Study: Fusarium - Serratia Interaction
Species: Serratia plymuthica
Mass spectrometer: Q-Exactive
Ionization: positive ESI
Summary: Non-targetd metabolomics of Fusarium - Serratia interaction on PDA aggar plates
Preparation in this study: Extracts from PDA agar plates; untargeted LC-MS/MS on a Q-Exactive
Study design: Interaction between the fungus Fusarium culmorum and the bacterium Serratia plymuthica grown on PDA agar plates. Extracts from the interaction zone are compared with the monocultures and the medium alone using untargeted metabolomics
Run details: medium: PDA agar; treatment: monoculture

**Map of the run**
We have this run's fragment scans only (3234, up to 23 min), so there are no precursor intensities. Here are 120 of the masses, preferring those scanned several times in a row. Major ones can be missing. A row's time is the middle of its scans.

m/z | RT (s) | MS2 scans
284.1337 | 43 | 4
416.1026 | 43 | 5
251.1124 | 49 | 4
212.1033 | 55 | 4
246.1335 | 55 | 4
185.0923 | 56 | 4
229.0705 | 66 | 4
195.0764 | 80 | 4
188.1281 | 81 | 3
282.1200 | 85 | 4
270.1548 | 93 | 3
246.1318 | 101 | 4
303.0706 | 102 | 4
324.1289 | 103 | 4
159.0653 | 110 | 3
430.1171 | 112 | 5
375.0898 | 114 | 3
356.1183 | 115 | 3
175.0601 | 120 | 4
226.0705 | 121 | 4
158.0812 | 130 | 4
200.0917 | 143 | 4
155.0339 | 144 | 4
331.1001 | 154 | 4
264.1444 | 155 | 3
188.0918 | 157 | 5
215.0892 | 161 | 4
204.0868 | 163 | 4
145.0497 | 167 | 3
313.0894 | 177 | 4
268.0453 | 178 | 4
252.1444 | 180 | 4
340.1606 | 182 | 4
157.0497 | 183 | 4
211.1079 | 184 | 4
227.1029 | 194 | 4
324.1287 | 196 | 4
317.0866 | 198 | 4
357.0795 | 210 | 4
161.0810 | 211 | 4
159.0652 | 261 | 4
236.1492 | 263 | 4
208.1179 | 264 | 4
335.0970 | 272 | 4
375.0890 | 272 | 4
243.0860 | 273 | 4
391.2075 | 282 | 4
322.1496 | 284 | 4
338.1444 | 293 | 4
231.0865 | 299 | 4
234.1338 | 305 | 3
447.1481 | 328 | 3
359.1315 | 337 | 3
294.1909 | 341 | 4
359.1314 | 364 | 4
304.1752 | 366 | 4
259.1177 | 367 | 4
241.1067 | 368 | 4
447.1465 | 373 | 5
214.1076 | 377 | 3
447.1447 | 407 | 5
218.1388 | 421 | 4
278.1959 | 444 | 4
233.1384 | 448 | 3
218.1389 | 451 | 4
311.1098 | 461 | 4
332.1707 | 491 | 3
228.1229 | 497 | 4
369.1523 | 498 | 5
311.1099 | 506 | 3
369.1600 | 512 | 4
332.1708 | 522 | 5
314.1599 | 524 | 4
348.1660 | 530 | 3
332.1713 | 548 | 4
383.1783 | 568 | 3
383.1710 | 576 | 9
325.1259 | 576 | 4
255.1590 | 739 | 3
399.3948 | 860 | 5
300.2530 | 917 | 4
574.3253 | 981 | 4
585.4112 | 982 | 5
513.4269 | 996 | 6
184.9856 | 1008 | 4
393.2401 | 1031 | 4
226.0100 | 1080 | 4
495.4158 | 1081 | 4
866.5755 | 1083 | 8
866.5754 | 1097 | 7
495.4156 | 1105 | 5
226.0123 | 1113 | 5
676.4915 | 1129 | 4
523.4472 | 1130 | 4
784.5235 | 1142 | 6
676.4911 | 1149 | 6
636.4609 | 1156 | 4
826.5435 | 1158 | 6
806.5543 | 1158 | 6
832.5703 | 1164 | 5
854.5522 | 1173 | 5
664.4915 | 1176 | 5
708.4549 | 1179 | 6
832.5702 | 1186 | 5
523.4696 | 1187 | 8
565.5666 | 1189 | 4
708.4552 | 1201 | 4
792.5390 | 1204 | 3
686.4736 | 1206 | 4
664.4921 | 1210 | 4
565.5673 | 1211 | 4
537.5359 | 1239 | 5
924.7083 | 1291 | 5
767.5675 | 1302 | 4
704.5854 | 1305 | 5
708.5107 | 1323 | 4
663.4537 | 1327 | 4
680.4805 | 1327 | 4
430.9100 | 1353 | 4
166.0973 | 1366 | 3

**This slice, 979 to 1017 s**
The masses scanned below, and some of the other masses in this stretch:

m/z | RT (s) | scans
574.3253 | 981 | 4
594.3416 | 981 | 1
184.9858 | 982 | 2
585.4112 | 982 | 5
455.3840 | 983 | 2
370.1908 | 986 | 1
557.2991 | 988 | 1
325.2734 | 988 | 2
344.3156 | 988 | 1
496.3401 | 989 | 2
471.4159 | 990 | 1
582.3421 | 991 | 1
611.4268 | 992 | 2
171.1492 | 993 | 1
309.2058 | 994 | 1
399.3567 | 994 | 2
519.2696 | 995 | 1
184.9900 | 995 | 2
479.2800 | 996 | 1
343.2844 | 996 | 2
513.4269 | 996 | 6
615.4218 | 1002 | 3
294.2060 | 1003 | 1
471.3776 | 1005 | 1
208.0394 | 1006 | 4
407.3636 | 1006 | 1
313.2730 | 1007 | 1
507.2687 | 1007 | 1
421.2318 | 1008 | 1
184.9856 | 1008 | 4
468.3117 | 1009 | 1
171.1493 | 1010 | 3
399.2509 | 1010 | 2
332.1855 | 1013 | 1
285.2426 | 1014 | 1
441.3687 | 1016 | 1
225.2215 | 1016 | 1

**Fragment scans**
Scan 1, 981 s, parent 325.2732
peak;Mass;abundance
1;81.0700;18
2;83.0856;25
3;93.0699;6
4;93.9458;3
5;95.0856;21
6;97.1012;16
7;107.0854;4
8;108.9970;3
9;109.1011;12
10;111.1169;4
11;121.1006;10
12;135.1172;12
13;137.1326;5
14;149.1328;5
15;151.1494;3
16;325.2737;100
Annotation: Ion formula C20H37O3+; adduct and structure open. Likely class: Glycerolipids.
Annotated peaks:
  81.0700 C6H9+
  83.0856 C6H11+
  93.0699 C7H9+
  95.0856 C7H11+
  97.1012 C7H13+
  107.0854 C8H11+
  109.1011 C8H13+
  111.1169 C8H15+
  121.1006 C9H13+
  135.1172 C10H15+
  137.1326 C10H17+
  149.1328 C11H17+
  325.2737 C20H37O3+ (precursor)

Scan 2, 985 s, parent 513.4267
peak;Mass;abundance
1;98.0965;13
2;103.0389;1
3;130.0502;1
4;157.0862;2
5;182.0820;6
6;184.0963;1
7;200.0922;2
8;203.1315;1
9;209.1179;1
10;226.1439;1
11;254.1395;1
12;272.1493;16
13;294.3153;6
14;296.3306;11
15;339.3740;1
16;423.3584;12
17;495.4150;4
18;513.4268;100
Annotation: Ion C29H57N2O5+, likely [M+H]+ of C29H56N2O5; structure open.
Annotated peaks:
  98.0965 C6H12N+
  103.0389 C4H7O3+
  130.0502 C5H8NO3+
  157.0862 C8H13O3+
  182.0820 C9H12NO3+
  184.0963 C9H14NO3+
  200.0922 C9H14NO4+
  209.1179 C12H17O3+
  226.1439 C12H20NO3+
  254.1395 C13H20NO4+
  272.1493 C13H22NO5+
  294.3153 C20H40N+
  296.3306 C20H42N+
  339.3740 C22H47N2+
  423.3584 C25H47N2O3+ (C4H10O2 lost)
  495.4150 C29H55N2O4+ (H2O lost)
  513.4268 C29H57N2O5+ (precursor)

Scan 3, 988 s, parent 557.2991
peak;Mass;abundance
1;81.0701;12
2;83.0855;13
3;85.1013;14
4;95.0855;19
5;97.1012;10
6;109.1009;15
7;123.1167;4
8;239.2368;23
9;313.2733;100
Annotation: Ion C25H49O11S+, likely [M+H]+ of C25H48O11S; structure open. Likely class: Glycerolipids.
Annotated peaks:
  81.0701 C6H9+
  83.0855 C6H11+
  85.1013 C6H13+
  95.0855 C7H11+
  97.1012 C7H13+
  109.1009 C8H13+
  123.1167 C9H15+
  239.2368 C16H31O+
  313.2733 C19H37O3+

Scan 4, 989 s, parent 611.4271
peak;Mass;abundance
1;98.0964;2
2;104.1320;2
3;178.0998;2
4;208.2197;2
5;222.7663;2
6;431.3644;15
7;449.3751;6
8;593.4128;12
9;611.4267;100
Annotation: Neutral losses: C6H10O5 to 449.3751, C6H12O6 to 431.3644. Tentative formulas, best first: C33H59N2O8+ 0.70. The first would be C33H58N2O8 as [M+H]+. Assuming C33H59N2O8+: fragments: 593.4128 C33H57N2O7+, 449.3751 C27H49N2O3+, 431.3644 C27H47N2O2+, 98.0964 C6H12N+.

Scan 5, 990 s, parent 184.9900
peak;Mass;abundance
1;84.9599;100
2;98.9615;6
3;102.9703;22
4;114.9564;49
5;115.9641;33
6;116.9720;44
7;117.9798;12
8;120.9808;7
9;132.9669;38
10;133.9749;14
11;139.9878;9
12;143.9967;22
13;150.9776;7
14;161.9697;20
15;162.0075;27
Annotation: Likely inorganic or metal-containing ion.

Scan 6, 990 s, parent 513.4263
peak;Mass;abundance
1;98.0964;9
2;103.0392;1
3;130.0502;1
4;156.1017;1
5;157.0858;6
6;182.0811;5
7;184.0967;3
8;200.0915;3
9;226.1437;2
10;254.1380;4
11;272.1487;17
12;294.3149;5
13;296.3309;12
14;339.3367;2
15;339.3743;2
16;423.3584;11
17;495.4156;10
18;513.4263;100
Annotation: Ion C29H57N2O5+, likely [M+H]+ of C29H56N2O5; structure open.
Annotated peaks:
  98.0964 C6H12N+
  103.0392 C4H7O3+
  130.0502 C5H8NO3+
  156.1017 C8H14NO2+
  157.0858 C8H13O3+
  182.0811 C9H12NO3+
  184.0967 C9H14NO3+
  200.0915 C9H14NO4+
  226.1437 C12H20NO3+
  254.1380 C13H20NO4+
  272.1487 C13H22NO5+
  294.3149 C20H40N+
  296.3309 C20H42N+
  339.3367 C21H43N2O+
  339.3743 C22H47N2+
  423.3584 C25H47N2O3+ (C4H10O2 lost)
  495.4156 C29H55N2O4+ (H2O lost)
  513.4263 C29H57N2O5+ (precursor)

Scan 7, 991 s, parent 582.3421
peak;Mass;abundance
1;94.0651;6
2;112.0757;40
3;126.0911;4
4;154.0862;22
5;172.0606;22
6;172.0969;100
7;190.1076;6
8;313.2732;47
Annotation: Ion formula C27H53NO10P+; adduct and structure open. Likely class: Glycerophospholipids.
Annotated peaks:
  94.0651 C6H8N+
  112.0757 C6H10NO+
  126.0911 C7H12NO+
  154.0862 C8H12NO2+
  172.0606 C7H10NO4+
  172.0969 C8H14NO3+
  190.1076 C8H16NO4+
  313.2732 C19H37O3+

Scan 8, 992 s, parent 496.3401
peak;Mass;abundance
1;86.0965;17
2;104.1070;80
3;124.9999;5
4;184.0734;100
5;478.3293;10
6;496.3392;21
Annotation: Fragments are those of a lysophosphatidylcholine. Mass fits LPC 16:0, C24H50NO7P, as [M+H]+.
Annotated peaks:
  86.0965 C5H12N+
  104.1070 C5H14NO+
  124.9999 C2H6O4P+
  184.0734 C5H15NO4P+
  478.3293 C24H49NO6P+ (H2O lost)
  496.3392 C24H51NO7P+ (precursor)

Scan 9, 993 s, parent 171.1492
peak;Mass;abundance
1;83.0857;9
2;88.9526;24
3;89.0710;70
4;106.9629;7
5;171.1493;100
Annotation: Ion C9H19N2O+, likely [M+H]+ of C9H18N2O; structure open.
Annotated peaks:
  83.0857 C6H11+ (C3H8N2O lost)
  89.0710 C3H9N2O+ (C6H10 lost)
  171.1493 C9H19N2O+ (precursor)
Candidates for C9H18N2O [M+H]+, with the chance of each:
  2-amino-N-cyclohexylpropanamide, CC(N)C(=O)NC1CCCCC1, p=14%
  1-Cyclohexyl-3-ethylurea, CCNC(=O)NC1CCCCC1, p=6%
  other, p=80%

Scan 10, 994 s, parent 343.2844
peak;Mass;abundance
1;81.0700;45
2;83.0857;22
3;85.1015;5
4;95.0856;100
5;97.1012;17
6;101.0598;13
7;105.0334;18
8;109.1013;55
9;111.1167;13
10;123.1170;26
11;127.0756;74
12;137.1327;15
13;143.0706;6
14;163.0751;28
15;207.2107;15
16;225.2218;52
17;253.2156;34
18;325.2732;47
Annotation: Ion C20H39O4+, likely [M+H]+ of C20H38O4; structure open.
Annotated peaks:
  81.0700 C6H9+
  83.0857 C6H11+
  85.1015 C6H13+
  95.0856 C7H11+
  97.1012 C7H13+
  101.0598 C5H9O2+
  105.0334 C7H5O+
  109.1013 C8H13+
  111.1167 C8H15+
  123.1170 C9H15+
  127.0756 C7H11O2+
  137.1327 C10H17+
  143.0706 C7H11O3+
  207.2107 C15H27+
  225.2218 C15H29O+
  253.2156 C16H29O2+ (C4H10O2 lost)
  325.2732 C20H37O3+ (H2O lost)

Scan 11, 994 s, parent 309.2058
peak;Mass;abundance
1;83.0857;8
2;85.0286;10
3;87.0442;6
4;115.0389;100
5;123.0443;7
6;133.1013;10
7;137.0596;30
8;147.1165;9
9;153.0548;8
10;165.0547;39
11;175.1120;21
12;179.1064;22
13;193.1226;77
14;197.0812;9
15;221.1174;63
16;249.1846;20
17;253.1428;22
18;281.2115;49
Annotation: Ion formula C18H29O4+; adduct and structure open.
Annotated peaks:
  83.0857 C6H11+
  85.0286 C4H5O2+
  87.0442 C4H7O2+
  115.0389 C5H7O3+
  123.0443 C7H7O2+
  133.1013 C10H13+
  137.0596 C8H9O2+
  147.1165 C11H15+
  153.0548 C8H9O3+
  165.0547 C9H9O3+
  175.1120 C12H15O+
  179.1064 C11H15O2+
  193.1226 C12H17O2+
  197.0812 C10H13O4+
  221.1174 C13H17O3+ (C5H12O lost)
  249.1846 C16H25O2+ (C2H4O2 lost)
  253.1428 C14H21O4+ (C4H8 lost)
  281.2115 C17H29O3+ (CO lost)

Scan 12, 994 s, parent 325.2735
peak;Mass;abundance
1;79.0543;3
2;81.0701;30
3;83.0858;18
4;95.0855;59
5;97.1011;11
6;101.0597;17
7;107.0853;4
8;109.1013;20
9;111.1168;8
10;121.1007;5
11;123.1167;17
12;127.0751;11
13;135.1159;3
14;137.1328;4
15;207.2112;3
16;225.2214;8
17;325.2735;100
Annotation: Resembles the [M+H]+ spectrum of FA 20:2 (m/z 309.2788); the precursor differs by +O. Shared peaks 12, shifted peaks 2. Likely C20H36O3, observed as [M+H]+. The link is tentative.
Annotated peaks:
  79.0543 C6H7+
  81.0701 C6H9+
  83.0858 C6H11+
  95.0855 C7H11+
  97.1011 C7H13+
  101.0597 C5H9O2+
  107.0853 C8H11+
  109.1013 C8H13+
  111.1168 C8H15+
  121.1007 C9H13+
  123.1167 C9H15+
  127.0751 C7H11O2+
  135.1159 C10H15+
  137.1328 C10H17+
  325.2735 C20H37O3+ (precursor)

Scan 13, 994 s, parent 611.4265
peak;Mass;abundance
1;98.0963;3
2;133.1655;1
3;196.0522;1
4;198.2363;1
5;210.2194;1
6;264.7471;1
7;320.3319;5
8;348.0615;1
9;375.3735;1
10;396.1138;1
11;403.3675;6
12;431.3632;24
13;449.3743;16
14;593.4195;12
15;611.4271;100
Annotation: Neutral losses: C6H10O5 to 449.3743, C6H12O6 to 431.3632. Tentative formulas, best first: C33H59N2O8+ 0.73. The first would be C33H58N2O8 as [M+H]+. Assuming C33H59N2O8+: fragment formulas: 593.4195 C33H57N2O7+, 449.3743 C27H49N2O3+, 431.3632 C27H47N2O2+, 403.3675 C26H47N2O+, 375.3735 C25H47N2+, 320.3319 C22H42N+, 98.0963 C6H12N+.

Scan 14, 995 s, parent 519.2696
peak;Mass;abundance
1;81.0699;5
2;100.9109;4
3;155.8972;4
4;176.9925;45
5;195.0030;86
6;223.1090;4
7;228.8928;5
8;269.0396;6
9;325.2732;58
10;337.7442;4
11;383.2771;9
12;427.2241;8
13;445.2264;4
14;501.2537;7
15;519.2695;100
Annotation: Ion C23H45NaO9P+, likely [M+Na]+ of C23H45O9P; structure open. Likely class: Glycerophospholipids.
Annotated peaks:
  81.0699 C6H9+
  176.9925 C3H7NaO5P+
  195.0030 C3H9NaO6P+
  383.2771 C20H40NaO5+
  519.2695 C23H45NaO9P+ (precursor)

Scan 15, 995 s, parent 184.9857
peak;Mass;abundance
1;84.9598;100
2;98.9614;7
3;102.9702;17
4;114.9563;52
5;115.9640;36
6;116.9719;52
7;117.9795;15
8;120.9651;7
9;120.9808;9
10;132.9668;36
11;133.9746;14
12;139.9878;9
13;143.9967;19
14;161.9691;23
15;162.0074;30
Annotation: Likely inorganic or metal-containing ion.

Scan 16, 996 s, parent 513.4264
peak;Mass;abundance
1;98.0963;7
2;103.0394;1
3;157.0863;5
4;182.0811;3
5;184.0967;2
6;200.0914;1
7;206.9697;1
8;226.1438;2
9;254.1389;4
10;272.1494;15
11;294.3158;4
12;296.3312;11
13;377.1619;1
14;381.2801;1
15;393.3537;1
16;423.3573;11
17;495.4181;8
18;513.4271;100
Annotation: Ion C29H57N2O5+, likely [M+H]+ of C29H56N2O5; structure open.
Annotated peaks:
  98.0963 C6H12N+
  103.0394 C4H7O3+
  157.0863 C8H13O3+
  182.0811 C9H12NO3+
  184.0967 C9H14NO3+
  200.0914 C9H14NO4+
  226.1438 C12H20NO3+
  254.1389 C13H20NO4+
  272.1494 C13H22NO5+
  294.3158 C20H40N+
  296.3312 C20H42N+
  423.3573 C25H47N2O3+ (C4H10O2 lost)
  495.4181 C29H55N2O4+ (H2O lost)
  513.4271 C29H57N2O5+ (precursor)

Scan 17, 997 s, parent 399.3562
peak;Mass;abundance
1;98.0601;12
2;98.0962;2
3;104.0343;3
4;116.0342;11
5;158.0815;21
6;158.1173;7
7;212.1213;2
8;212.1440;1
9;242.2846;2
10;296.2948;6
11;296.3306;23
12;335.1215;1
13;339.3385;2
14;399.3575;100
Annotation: Ion formula probably C23H47N2O3+.
Annotated peaks:
  98.0601 C5H8NO+
  98.0962 C6H12N+
  104.0343 C3H6NO3+
  116.0342 C4H6NO3+
  158.0815 C7H12NO3+
  158.1173 C8H16NO2+
  242.2846 C16H36N+
  296.2948 C19H38NO+
  296.3306 C20H42N+
  339.3385 C21H43N2O+ (C2H4O2 lost)
  399.3575 C23H47N2O3+ (precursor)

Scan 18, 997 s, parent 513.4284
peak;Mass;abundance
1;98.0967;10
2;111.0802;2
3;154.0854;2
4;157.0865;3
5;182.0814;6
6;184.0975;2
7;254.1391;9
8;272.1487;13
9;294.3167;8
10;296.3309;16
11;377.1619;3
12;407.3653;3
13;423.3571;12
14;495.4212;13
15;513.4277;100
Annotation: Ion C29H57N2O5+, likely [M+H]+ of C29H56N2O5; structure open.
Annotated peaks:
  98.0967 C6H12N+
  111.0802 C7H11O+
  154.0854 C8H12NO2+
  157.0865 C8H13O3+
  182.0814 C9H12NO3+
  184.0975 C9H14NO3+
  254.1391 C13H20NO4+
  272.1487 C13H22NO5+
  294.3167 C20H40N+
  296.3309 C20H42N+
  407.3653 C25H47N2O2+
  423.3571 C25H47N2O3+ (C4H10O2 lost)
  513.4277 C29H57N2O5+ (precursor)

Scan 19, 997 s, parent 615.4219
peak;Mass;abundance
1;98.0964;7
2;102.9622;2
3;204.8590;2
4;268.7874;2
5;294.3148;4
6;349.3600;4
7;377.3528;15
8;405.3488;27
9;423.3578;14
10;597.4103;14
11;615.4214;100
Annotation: Neutral losses: H2O to 597.4103. Tentative formulas, best first: C32H59N2O9+ 0.55. The first would be C32H58N2O9 as [M+H]+. Assuming C32H59N2O9+: peaks explained: 597.4103 C32H57N2O8+, 423.3578 C25H47N2O3+, 405.3488 C25H45N2O2+, 377.3528 C24H45N2O+, 294.3148 C20H40N+, 98.0964 C6H12N+.

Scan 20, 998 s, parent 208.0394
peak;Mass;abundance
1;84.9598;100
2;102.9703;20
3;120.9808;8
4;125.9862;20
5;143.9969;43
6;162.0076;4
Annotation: Reads as calcium adduct ion (CaC7H10N3O2+).

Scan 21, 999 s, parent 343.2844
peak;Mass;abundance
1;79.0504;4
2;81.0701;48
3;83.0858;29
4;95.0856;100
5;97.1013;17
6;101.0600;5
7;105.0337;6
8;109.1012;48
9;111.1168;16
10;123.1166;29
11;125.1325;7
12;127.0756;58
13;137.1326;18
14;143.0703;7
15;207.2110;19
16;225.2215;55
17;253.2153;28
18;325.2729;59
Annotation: Ion C20H39O4+, likely [M+H]+ of C20H38O4; structure open.
Annotated peaks:
  81.0701 C6H9+
  83.0858 C6H11+
  95.0856 C7H11+
  97.1013 C7H13+
  101.0600 C5H9O2+
  105.0337 C7H5O+
  109.1012 C8H13+
  111.1168 C8H15+
  123.1166 C9H15+
  125.1325 C9H17+
  127.0756 C7H11O2+
  137.1326 C10H17+
  143.0703 C7H11O3+
  207.2110 C15H27+
  225.2215 C15H29O+
  253.2153 C16H29O2+ (C4H10O2 lost)
  325.2729 C20H37O3+ (H2O lost)

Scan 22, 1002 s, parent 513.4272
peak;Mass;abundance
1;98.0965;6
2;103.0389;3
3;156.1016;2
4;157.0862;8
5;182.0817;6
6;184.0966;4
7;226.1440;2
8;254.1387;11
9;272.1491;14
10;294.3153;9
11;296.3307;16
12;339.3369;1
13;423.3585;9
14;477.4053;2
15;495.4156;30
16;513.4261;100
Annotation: Ion C29H57N2O5+, likely [M+H]+ of C29H56N2O5; structure open.
Annotated peaks:
  98.0965 C6H12N+
  103.0389 C4H7O3+
  156.1016 C8H14NO2+
  157.0862 C8H13O3+
  182.0817 C9H12NO3+
  184.0966 C9H14NO3+
  226.1440 C12H20NO3+
  254.1387 C13H20NO4+
  272.1491 C13H22NO5+
  294.3153 C20H40N+
  296.3307 C20H42N+
  339.3369 C21H43N2O+
  423.3585 C25H47N2O3+ (C4H10O2 lost)
  477.4053 C29H53N2O3+ (2 H2O lost)
  495.4156 C29H55N2O4+ (H2O lost)
  513.4261 C29H57N2O5+ (precursor)

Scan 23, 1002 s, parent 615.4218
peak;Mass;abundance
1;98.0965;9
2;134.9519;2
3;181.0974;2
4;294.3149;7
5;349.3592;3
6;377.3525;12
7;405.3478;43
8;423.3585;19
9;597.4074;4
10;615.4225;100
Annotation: Tentative formulas, best first: C32H59N2O9+ 0.51. The first would be C32H58N2O9 as [M+H]+. Assuming C32H59N2O9+: peaks explained: 423.3585 C25H47N2O3+, 405.3478 C25H45N2O2+, 377.3525 C24H45N2O+, 349.3592 C23H45N2+, 294.3149 C20H40N+, 181.0974 C9H13N2O2+, 98.0965 C6H12N+.

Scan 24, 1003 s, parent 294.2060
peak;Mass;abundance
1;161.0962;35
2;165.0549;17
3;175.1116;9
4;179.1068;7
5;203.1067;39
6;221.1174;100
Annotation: Ion formula C17H28NO3+; adduct and structure open. Likely class: Benzene and substituted derivatives.
Annotated peaks:
  161.0962 C11H13O+
  165.0549 C9H9O3+
  175.1116 C12H15O+
  179.1068 C11H15O2+
  221.1174 C13H17O3+ (C4H11N lost)

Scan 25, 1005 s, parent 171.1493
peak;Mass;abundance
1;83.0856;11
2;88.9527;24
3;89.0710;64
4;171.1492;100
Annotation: Ion C9H19N2O+, likely [M+H]+ of C9H18N2O; structure open.
Annotated peaks:
  83.0856 C6H11+ (C3H8N2O lost)
  89.0710 C3H9N2O+ (C6H10 lost)
  171.1492 C9H19N2O+ (precursor)
Candidates for C9H18N2O [M+H]+, with the chance of each:
  2-amino-N-cyclohexylpropanamide, CC(N)C(=O)NC1CCCCC1, p=8%
  2-(methylamino)-N-(1-methylcyclopentyl)acetamide, CNCC(=O)NC1(C)CCCC1, p=4%
  1-Cyclohexyl-3-ethylurea, CCNC(=O)NC1CCCCC1, p=4%
  other, p=84%

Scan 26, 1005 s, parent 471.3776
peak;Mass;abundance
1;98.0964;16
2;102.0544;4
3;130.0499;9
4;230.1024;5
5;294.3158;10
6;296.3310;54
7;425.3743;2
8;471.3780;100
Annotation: Ion C26H51N2O5+, likely [M+H]+ of C26H50N2O5; structure open.
Annotated peaks:
  98.0964 C6H12N+
  102.0544 C4H8NO2+
  130.0499 C5H8NO3+
  230.1024 C10H16NO5+
  294.3158 C20H40N+
  296.3310 C20H42N+
  425.3743 C25H49N2O3+ (CH2O2 lost)
  471.3780 C26H51N2O5+ (precursor)

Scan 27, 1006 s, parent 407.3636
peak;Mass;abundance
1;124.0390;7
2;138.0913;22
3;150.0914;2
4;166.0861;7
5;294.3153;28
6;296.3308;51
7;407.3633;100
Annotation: Ion C25H47N2O2+, likely [M+H]+ of C25H46N2O2; structure open.
Annotated peaks:
  124.0390 C6H6NO2+
  138.0913 C8H12NO+
  150.0914 C9H12NO+
  166.0861 C9H12NO2+
  294.3153 C20H40N+
  296.3308 C20H42N+
  407.3633 C25H47N2O2+ (precursor)
Candidates for C25H46N2O2 [M+H]+, with the chance of each:
  CCCCCCCCCCCCCCCCNCCCCNc1c(C)c(=O)c1=O (in silico), p=13%
  other, p=87%

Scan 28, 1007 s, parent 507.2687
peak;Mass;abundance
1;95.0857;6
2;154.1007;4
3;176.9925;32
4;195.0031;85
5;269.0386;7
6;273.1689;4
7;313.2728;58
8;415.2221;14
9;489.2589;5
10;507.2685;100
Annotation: Lipid LPG 16:0 (C22H45O9P, [M+Na]+); chains and positions are not fixed.
Annotated peaks:
  95.0857 C7H11+
  176.9925 C3H7NaO5P+
  195.0031 C3H9NaO6P+
  273.1689 C14H25O5+
  313.2728 C19H37O3+
  415.2221 C19H37NaO6P+ (C3H8O3 lost)
  489.2589 C22H43NaO8P+ (H2O lost)
  507.2685 C22H45NaO9P+ (precursor)

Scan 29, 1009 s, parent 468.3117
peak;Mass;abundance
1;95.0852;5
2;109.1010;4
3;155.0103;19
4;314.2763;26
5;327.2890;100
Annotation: Level 3: C22H46NO7P | [M+H]+ | LPE 17:0 or isomer.
Annotated peaks:
  95.0852 C7H11+
  109.1010 C8H13+
  155.0103 C3H8O5P+
  327.2890 C20H39O3+

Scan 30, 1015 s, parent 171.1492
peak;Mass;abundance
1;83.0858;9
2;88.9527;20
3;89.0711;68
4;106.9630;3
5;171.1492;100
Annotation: Ion C9H19N2O+, likely [M+H]+ of C9H18N2O; structure open.
Annotated peaks:
  83.0858 C6H11+ (C3H8N2O lost)
  89.0711 C3H9N2O+ (C6H10 lost)
  171.1492 C9H19N2O+ (precursor)
Candidates for C9H18N2O [M+H]+, with the chance of each:
  2-amino-N-cyclohexylpropanamide, CC(N)C(=O)NC1CCCCC1, p=8%
  2-(methylamino)-N-(1-methylcyclopentyl)acetamide, CNCC(=O)NC1(C)CCCC1, p=4%
  1-Cyclohexyl-3-ethylurea, CCNC(=O)NC1CCCCC1, p=4%
  other, p=84%

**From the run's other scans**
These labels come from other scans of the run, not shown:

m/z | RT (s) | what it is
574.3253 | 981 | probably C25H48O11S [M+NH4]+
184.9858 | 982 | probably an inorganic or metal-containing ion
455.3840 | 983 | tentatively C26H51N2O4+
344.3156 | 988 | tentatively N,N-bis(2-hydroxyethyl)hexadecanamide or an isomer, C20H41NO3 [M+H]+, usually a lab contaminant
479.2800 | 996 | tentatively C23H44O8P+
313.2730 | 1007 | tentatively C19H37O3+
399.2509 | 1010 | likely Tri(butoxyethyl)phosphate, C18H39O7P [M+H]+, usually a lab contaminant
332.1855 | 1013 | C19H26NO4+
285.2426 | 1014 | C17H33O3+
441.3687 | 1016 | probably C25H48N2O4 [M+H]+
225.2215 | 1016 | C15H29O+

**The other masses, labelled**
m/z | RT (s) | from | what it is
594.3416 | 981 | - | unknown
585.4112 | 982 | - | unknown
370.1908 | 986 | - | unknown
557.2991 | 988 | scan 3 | probably C25H48O11S [M+H]+
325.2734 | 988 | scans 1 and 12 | probably C20H36O3 [M+H]+
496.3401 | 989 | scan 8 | LPC 16:0, C24H50NO7P [M+H]+
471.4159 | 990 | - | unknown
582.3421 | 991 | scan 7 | C27H53NO10P+
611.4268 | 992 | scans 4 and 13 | unknown
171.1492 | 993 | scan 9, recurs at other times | probably C9H18N2O [M+H]+ (perhaps background, or a peak's tail)
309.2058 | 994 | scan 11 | C18H29O4+
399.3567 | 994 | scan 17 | tentatively C23H47N2O3+
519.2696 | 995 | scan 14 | probably C23H45O9P [M+Na]+
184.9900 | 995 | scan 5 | probably an inorganic or metal-containing ion
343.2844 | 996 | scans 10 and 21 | probably C20H38O4 [M+H]+
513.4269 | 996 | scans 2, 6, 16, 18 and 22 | probably C29H56N2O5 [M+H]+
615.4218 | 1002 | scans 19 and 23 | unknown
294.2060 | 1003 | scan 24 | C17H28NO3+
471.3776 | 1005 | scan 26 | probably C26H50N2O5 [M+H]+
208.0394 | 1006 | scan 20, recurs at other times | probably a calcium adduct ion (perhaps background, or a peak's tail)
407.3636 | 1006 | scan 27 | probably C25H46N2O2 [M+H]+
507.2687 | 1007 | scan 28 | LPG 16:0, C22H45O9P [M+Na]+
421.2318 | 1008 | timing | probably [M+Na]+ of the molecule that gives 399.2509 (likely Tri(butoxyethyl)phosphate), usually a lab contaminant
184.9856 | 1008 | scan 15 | probably an inorganic or metal-containing ion
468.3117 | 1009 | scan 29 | tentatively LPE 17:0 or an isomer, C22H46NO7P [M+H]+
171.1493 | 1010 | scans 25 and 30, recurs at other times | probably C9H18N2O [M+H]+ (perhaps background, or a peak's tail)

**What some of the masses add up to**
- At 1010 s, 2 masses probably come from one molecule, likely Tri(butoxyethyl)phosphate (C18H39O7P), usually a lab contaminant: 399.2509 [M+H]+ and 421.2318 [M+Na]+.